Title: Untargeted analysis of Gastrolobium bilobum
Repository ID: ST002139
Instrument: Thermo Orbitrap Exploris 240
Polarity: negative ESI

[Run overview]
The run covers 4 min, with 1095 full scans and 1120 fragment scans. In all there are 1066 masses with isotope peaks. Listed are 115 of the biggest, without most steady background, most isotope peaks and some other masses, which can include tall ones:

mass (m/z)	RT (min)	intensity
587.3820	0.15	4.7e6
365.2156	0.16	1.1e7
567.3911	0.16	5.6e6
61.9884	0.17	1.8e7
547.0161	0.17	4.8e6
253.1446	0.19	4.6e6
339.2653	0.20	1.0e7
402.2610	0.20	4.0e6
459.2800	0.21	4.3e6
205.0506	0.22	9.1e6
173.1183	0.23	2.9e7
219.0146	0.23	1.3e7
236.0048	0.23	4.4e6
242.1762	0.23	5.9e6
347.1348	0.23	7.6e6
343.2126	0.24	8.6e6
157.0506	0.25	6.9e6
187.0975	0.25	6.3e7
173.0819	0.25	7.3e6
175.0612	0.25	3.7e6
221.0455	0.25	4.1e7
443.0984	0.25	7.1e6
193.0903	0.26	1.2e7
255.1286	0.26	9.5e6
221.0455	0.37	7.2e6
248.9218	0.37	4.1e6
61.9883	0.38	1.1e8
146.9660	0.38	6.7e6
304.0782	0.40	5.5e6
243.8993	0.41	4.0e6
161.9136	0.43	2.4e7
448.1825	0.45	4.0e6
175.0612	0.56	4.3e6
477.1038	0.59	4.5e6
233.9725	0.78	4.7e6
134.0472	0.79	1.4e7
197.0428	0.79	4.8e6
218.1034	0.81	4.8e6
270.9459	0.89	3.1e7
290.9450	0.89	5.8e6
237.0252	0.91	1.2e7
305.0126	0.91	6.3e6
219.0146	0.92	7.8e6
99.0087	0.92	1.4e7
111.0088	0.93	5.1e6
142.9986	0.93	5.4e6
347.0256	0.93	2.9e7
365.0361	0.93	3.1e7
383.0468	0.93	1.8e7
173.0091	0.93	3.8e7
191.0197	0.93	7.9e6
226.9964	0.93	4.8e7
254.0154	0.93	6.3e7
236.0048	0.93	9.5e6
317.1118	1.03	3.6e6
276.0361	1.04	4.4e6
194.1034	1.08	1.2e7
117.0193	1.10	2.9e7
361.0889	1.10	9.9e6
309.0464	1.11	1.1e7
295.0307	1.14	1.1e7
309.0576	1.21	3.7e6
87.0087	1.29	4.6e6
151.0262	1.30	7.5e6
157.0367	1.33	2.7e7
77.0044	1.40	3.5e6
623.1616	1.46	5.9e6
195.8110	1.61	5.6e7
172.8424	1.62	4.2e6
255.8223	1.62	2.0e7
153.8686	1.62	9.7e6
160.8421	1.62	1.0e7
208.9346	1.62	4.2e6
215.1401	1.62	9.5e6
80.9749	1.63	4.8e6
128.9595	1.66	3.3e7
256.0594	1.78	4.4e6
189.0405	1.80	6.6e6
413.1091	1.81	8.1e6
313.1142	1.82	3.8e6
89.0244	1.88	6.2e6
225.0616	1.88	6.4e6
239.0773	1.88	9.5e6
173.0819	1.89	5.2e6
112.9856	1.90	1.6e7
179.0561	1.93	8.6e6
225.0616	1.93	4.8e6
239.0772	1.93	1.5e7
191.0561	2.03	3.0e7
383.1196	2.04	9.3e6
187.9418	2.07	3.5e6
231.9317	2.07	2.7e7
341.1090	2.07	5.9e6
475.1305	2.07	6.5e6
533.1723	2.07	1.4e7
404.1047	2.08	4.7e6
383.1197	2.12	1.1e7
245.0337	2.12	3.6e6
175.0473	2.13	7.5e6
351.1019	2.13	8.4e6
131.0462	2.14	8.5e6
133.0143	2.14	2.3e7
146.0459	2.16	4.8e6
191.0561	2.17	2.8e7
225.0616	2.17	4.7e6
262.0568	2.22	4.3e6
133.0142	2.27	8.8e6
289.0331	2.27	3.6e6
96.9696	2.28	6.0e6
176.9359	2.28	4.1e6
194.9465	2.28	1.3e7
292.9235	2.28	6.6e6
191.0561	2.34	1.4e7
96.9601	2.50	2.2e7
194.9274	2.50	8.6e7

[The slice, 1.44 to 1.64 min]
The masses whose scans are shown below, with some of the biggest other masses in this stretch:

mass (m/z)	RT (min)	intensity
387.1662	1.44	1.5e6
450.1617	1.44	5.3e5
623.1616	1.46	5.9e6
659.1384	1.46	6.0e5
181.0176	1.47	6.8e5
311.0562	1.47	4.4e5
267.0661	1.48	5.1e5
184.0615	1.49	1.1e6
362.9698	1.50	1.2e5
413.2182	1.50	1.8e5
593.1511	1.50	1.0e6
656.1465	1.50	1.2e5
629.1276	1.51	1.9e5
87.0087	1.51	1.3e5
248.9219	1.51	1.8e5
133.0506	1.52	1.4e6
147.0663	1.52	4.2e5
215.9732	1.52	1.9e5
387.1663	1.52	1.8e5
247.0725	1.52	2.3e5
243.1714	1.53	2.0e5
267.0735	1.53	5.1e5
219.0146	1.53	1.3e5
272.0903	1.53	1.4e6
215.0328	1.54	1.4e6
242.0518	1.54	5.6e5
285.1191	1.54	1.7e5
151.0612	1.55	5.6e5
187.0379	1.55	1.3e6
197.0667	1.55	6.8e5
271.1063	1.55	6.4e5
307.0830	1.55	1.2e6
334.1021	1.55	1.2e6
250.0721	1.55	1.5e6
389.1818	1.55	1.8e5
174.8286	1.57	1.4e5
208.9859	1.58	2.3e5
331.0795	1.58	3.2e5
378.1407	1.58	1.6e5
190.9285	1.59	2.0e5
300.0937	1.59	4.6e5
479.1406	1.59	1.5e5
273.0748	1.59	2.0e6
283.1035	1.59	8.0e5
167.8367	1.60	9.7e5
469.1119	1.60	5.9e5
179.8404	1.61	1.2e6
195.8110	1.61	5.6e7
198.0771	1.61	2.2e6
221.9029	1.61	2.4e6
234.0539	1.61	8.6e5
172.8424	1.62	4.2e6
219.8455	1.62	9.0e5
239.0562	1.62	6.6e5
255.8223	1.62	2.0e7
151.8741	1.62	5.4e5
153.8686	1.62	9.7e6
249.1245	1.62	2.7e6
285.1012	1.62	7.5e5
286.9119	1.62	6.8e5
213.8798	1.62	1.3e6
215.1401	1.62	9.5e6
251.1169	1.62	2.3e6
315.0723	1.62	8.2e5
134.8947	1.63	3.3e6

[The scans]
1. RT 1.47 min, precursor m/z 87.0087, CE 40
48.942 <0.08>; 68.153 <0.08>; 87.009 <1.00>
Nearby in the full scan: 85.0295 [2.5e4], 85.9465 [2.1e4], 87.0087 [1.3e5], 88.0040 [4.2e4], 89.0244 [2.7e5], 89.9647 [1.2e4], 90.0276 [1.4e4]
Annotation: Ion formula C3H3O3-; adduct and structure open. This scan alone may not settle the call.

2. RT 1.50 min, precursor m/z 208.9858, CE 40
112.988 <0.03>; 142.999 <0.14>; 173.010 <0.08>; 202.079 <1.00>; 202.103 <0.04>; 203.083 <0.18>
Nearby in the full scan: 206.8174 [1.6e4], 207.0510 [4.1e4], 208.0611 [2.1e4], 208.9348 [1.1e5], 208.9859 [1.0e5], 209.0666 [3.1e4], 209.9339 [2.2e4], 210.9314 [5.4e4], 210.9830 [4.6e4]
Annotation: Tentative composition C6H6ClO6-. Some main peaks are unassigned, so the spectrum may be mixed. The spectrum may be mixed.

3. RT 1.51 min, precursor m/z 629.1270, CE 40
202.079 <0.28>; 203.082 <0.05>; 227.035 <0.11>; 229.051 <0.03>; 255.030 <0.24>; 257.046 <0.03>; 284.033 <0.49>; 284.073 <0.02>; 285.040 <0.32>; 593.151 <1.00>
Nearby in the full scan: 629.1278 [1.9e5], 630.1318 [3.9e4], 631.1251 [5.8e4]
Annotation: Neutral formula C27H30O15 ([M+Cl]-); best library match kaempferol-3-O-rutinoside, SMILES C1(O)C(O)C(C)OC(OCC2OC(Oc3c(-c4ccc(O)cc4)oc4cc(O)cc(O)c4c3=O)C(O)C(O)C2O)C1O. The spectrum does not separate it from Kaempferol-7-O-neohesperidoside (CC1OC(OC2C(Oc3c(-c4ccc(O)cc4)oc4cc(O)cc(O)c4c3=O)OC(CO)C(O)C2O)C(O)C(O)C1O).
Peak assignments: m/z 593.151 C27H29O15-; m/z 285.040 C15H9O6-; m/z 284.033 C15H8O6-•; m/z 257.046 C14H9O5-; m/z 229.051 C13H9O4-; m/z 227.035 C13H7O4-

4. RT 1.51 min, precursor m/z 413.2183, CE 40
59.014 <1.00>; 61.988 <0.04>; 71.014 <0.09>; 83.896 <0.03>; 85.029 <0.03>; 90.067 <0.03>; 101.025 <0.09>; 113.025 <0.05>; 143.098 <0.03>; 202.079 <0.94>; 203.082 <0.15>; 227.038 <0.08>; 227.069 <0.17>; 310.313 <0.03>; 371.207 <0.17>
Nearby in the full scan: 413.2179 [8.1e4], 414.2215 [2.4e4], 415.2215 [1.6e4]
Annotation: Precursor loses C2H2O to 371.207. Small ions: 101.025 C4H5O3-, 71.014 C3H3O2-, 59.014 C2H3O2-.

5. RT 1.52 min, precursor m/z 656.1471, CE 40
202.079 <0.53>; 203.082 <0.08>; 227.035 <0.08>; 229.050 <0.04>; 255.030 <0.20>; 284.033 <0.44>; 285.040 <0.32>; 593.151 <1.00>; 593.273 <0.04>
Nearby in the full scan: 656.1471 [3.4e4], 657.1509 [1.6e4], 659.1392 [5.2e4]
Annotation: Appears at about the same time as scan 3, and the two masses fit one molecule, C27H30O15, as [M+Cl]- there and [M+NO3]- here. So this ion is probably C27H30NO18-.
Peak assignments: m/z 285.040 C15H9O6-; m/z 284.033 C15H8O6-•; m/z 227.035 C13H7O4-

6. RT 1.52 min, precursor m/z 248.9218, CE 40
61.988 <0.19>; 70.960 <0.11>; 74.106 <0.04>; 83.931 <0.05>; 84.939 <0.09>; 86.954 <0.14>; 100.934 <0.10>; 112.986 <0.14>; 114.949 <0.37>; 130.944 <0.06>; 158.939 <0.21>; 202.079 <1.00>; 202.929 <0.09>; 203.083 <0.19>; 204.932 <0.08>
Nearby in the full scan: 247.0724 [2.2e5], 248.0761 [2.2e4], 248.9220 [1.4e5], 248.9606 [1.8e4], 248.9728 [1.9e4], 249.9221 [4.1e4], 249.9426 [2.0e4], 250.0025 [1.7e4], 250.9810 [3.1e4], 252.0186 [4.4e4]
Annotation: Reads as inorganic or metal-containing ion.

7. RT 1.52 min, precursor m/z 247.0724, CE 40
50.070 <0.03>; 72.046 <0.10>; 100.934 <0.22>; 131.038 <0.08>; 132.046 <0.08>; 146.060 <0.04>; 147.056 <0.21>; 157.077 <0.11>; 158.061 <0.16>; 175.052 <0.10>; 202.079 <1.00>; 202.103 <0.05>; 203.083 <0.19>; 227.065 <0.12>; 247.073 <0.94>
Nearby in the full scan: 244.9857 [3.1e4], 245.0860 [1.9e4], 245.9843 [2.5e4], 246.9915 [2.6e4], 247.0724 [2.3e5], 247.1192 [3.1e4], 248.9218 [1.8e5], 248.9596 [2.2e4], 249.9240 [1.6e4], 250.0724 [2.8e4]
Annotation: Small ions: 157.077 C10H9N2-, 72.046 C3H6NO-.

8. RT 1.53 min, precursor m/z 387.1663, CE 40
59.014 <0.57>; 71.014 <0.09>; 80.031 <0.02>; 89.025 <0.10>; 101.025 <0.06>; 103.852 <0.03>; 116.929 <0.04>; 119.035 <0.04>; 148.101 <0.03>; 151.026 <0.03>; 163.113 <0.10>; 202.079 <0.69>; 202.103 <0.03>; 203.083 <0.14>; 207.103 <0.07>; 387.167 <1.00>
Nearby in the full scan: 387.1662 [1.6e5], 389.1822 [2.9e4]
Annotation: [M-H]- of C18H28O9; a weak lead is 12:4+3O fatty acyl hexoside, O=C(O)CC1CCC(=O)C1CC=CCCOC1OC(CO)C(O)C(O)C1O or something close to it.
Peak assignments: m/z 387.167 C18H27O9- precursor; m/z 207.103 C12H15O3-; m/z 163.113 C11H15O-; m/z 119.035 C4H7O4-; m/z 101.025 C4H5O3-; m/z 89.025 C3H5O3-; m/z 71.014 C3H3O2-; m/z 59.014 C2H3O2-
Candidates for C18H28O9 [M-H]-, with the chance of each: 12:4+3O fatty acyl hexoside, O=C(O)CC1CCC(=O)C1CC=CCCOC1OC(CO)C(O)C(O)C1O: 29%; CC=CC(CC1C(=O)CCC1CC(=O)O)OC1OC(CO)C(O)C(O)C1O: 10%; O=C(O)CC1CCC(=O)C1CC=CCCOC1C(CO)OC(O)C(O)C1O: 9%; beta-Glucopyranosyl-11-hydroxyjasmonic acid, CC(C=CCC1C(=O)CCC1CC(=O)O)OC1OC(CO)C(O)C(O)C1O: 9%; O=C(O)CC1CCC(=O)C1CCC=CCOC1OC(CO)C(O)C(O)C1O: 5%; not listed: 38%

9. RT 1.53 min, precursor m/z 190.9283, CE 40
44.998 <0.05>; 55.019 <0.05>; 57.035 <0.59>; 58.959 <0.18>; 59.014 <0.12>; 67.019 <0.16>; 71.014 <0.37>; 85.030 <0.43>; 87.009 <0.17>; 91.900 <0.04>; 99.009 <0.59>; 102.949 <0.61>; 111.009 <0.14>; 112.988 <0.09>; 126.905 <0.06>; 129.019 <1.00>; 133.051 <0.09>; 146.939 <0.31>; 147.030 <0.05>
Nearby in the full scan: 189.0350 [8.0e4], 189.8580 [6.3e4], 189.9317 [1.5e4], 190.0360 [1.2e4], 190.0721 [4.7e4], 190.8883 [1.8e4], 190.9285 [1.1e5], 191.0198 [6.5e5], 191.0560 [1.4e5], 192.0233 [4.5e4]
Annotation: Reads as inorganic or metal-containing ion. This scan alone may not settle the call. The spectrum may be mixed.

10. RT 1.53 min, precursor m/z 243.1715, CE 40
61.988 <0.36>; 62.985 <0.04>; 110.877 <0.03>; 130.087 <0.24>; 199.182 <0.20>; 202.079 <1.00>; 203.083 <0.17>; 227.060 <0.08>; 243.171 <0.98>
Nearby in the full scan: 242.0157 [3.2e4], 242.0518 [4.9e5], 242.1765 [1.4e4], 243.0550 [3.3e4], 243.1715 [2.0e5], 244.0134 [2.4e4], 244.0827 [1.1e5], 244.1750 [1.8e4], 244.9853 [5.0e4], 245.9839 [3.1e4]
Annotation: Precursor loses CO2 to 199.182. Small ions: 130.087 C6H12NO2-.

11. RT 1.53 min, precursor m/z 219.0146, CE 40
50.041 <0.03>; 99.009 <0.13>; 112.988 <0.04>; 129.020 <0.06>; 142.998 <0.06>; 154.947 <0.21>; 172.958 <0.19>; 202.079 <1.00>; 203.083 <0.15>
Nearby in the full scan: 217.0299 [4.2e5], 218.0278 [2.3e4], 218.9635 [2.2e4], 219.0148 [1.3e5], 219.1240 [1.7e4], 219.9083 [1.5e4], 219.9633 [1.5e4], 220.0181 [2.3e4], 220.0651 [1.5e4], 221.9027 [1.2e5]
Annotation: Tentative composition C7H7O8-. Some main peaks are unassigned, so the spectrum may be mixed.

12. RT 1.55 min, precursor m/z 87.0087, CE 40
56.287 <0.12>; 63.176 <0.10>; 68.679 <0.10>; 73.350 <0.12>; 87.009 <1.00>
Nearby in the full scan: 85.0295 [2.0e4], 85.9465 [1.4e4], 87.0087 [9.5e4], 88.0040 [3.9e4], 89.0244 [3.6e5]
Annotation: Tentative composition C3H3O3-. May be an in-source fragment.

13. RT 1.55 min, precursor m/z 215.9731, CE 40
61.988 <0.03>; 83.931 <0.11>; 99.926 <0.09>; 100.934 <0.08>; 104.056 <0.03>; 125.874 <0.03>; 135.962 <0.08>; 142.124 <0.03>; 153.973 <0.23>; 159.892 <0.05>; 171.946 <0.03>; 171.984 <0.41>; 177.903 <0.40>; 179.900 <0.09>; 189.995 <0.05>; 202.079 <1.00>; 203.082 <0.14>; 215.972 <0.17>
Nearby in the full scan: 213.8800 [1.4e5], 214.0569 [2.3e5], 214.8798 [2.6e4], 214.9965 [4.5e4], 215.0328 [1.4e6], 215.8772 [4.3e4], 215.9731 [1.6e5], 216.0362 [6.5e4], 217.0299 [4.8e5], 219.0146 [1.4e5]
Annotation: Reads as inorganic or metal-containing ion.

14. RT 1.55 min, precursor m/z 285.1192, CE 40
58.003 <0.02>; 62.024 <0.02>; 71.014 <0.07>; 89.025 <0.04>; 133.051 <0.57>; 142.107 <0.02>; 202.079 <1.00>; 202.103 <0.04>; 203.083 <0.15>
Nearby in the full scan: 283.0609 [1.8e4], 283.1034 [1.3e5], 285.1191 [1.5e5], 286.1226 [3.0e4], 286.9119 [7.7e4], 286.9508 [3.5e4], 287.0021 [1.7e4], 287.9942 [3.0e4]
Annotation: Small ions: 133.051 C5H9O4-, 71.014 C3H3O2-.

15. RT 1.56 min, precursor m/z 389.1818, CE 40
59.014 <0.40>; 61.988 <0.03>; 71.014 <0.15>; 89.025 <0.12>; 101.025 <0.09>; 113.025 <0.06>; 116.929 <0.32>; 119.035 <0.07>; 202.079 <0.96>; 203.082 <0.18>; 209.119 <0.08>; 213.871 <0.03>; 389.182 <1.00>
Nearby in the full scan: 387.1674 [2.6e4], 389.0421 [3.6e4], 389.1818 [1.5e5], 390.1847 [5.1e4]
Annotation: Small ions: 119.035 C4H7O4-, 113.025 C5H5O3-, 101.025 C4H5O3-, 89.025 C3H5O3-, 71.014 C3H3O2-, 59.014 C2H3O2-.

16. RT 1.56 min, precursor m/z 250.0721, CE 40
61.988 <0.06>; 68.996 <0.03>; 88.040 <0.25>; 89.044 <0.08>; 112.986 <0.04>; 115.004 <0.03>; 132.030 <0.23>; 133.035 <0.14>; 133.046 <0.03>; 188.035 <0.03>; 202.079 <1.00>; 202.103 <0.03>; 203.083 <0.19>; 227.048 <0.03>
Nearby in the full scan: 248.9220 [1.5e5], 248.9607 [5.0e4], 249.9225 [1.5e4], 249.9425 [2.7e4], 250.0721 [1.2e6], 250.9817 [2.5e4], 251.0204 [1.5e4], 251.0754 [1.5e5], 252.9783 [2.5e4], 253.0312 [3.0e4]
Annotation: Tentative composition C12H12NO5-. Some main peaks are unassigned, so the spectrum may be mixed.

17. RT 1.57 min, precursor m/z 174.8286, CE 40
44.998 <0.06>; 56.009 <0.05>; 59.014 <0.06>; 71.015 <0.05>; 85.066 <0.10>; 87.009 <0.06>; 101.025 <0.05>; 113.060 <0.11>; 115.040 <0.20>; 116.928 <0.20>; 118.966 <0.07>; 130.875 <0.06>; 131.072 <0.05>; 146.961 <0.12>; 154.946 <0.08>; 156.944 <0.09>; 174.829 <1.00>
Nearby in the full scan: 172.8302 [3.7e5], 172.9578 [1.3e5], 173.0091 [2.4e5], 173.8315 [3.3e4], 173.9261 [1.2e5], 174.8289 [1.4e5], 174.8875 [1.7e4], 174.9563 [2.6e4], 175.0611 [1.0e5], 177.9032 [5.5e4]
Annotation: Unknown. The spectrum may be mixed.

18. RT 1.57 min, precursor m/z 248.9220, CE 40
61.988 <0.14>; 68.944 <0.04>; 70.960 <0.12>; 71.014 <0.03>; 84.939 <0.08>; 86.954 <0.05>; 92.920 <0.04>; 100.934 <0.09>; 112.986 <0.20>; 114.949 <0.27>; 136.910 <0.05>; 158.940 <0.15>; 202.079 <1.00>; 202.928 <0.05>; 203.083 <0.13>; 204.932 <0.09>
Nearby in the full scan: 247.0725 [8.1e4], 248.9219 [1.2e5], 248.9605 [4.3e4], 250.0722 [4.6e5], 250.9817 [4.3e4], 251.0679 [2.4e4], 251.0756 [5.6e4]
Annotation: Reads as inorganic or metal-containing ion.

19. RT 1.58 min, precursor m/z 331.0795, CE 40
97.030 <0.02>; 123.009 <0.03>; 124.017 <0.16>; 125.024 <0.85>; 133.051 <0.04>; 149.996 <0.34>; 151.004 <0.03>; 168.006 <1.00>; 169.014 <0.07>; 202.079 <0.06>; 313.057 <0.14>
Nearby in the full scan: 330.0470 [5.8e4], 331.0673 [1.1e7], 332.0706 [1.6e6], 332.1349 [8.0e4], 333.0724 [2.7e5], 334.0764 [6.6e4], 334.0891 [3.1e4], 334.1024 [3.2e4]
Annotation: Small ions: 125.024 C6H5O3-. Ranked ion formulas (unconfirmed): C10H20O10P- 0.28; C11H20ClO9- 0.14. The spectrum may be mixed.

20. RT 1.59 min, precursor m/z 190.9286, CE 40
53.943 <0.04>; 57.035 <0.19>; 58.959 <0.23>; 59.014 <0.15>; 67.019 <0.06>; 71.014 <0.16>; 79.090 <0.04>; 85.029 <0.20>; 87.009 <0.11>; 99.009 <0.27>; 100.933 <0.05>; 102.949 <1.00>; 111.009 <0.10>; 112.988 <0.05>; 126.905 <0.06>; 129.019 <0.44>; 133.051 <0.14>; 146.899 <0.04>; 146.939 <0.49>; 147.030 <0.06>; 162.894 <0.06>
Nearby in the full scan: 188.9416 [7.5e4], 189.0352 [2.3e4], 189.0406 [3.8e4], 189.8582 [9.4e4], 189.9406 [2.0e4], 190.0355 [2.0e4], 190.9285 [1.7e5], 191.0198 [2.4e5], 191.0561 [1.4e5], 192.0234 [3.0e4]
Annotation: Reads as inorganic or metal-containing ion. The spectrum may be mixed.

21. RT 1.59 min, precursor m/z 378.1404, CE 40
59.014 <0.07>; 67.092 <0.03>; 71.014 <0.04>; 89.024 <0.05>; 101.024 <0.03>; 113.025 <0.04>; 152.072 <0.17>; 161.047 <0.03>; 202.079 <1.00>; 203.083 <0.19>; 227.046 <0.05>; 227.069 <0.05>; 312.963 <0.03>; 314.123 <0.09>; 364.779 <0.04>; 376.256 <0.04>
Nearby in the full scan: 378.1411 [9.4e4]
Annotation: Small ions: 152.072 C8H10NO2-, 59.014 C2H3O2-.

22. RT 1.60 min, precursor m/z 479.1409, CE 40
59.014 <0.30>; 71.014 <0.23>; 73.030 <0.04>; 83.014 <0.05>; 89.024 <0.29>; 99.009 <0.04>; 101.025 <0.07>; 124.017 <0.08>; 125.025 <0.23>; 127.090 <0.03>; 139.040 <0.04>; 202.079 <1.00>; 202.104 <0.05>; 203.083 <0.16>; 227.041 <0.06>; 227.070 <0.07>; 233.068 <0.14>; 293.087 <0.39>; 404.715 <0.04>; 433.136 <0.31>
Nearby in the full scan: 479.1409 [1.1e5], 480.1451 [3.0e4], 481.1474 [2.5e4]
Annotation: Ion formula C19H27O14-; adduct and structure open.
Peak assignments: m/z 433.136 C18H25O12-; m/z 293.087 C11H17O9-; m/z 233.068 C9H13O7-; m/z 227.041 C6H11O9-; m/z 139.040 C7H7O3-; m/z 125.025 C6H5O3-; m/z 101.025 C4H5O3-; m/z 89.024 C3H5O3-; m/z 83.014 C4H3O2-; m/z 73.030 C3H5O2-; m/z 71.014 C3H3O2-; m/z 59.014 C2H3O2-

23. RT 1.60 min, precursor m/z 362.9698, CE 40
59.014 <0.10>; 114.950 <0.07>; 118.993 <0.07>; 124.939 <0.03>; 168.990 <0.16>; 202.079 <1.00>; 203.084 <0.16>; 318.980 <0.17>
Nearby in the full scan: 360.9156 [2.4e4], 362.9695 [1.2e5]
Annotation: Precursor loses CO2 to 318.980. Small ions: 59.014 C2H3O2-.

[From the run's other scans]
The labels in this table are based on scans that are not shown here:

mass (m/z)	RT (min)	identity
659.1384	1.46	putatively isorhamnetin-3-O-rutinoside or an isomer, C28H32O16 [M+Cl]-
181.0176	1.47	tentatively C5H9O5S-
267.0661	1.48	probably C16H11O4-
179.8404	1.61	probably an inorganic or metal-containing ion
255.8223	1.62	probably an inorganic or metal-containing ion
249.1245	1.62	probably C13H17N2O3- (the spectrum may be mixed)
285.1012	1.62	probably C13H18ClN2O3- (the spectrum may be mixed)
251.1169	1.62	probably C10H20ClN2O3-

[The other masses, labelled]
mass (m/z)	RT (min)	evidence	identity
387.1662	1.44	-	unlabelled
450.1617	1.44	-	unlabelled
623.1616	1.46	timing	probably [M-H]- of the molecule that gives 659.1384 (putatively isorhamnetin-3-O-rutinoside or an isomer)
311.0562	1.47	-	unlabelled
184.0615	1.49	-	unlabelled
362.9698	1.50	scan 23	unlabelled
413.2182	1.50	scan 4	unlabelled
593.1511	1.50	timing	probably [M-H]- of the molecule that gives 629.1276 (putatively kaempferol-3-O-rutinoside or an isomer)
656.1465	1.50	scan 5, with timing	probably [M+NO3]- of the molecule that gives 629.1276 (putatively kaempferol-3-O-rutinoside or an isomer)
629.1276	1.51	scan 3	putatively kaempferol-3-O-rutinoside or an isomer, C27H30O15 [M+Cl]-
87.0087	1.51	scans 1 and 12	probably C3H3O3-
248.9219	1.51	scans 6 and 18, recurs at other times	probably an inorganic or metal-containing ion (perhaps background, or a peak's tail)
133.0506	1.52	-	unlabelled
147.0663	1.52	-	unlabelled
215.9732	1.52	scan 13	probably an inorganic or metal-containing ion
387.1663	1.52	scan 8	tentatively 12:4+3O fatty acyl hexoside or an isomer, C18H28O9 [M-H]-
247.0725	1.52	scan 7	unlabelled
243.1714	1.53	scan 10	unlabelled
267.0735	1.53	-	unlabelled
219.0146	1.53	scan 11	tentatively C7H7O8- (the spectrum may be mixed)
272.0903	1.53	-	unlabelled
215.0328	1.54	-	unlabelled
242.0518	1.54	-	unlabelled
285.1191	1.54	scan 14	unlabelled
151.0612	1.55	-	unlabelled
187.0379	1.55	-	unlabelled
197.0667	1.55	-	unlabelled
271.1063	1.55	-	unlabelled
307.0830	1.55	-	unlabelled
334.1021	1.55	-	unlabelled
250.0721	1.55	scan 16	tentatively C12H12NO5- (the spectrum may be mixed)
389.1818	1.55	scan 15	unlabelled
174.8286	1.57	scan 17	unlabelled
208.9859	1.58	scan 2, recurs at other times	tentatively C6H6ClO6- (the spectrum may be mixed) (perhaps background, or a peak's tail)
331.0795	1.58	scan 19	unlabelled
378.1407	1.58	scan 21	unlabelled
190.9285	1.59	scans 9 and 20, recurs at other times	probably an inorganic or metal-containing ion (perhaps background, or a peak's tail)
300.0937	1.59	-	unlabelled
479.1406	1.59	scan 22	C19H27O14-
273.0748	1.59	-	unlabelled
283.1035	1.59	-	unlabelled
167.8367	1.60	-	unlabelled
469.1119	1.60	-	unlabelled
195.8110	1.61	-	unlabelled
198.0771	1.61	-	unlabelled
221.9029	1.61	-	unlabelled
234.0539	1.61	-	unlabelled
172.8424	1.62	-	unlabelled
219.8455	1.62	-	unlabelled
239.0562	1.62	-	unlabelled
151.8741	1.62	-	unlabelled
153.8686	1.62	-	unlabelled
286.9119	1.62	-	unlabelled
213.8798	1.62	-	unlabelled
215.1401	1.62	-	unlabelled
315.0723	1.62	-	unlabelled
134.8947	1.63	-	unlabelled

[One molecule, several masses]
- At 1.46 min, 2 masses probably come from one molecule, putatively isorhamnetin-3-O-rutinoside or an isomer (C28H32O16): 659.1384 [M+Cl]- and 623.1616 [M-H]-.
- At 1.51 min, 3 masses probably come from one molecule, putatively kaempferol-3-O-rutinoside or an isomer (C27H30O15): 629.1276 [M+Cl]-, 593.1511 [M-H]- and 656.1465 [M+NO3]-.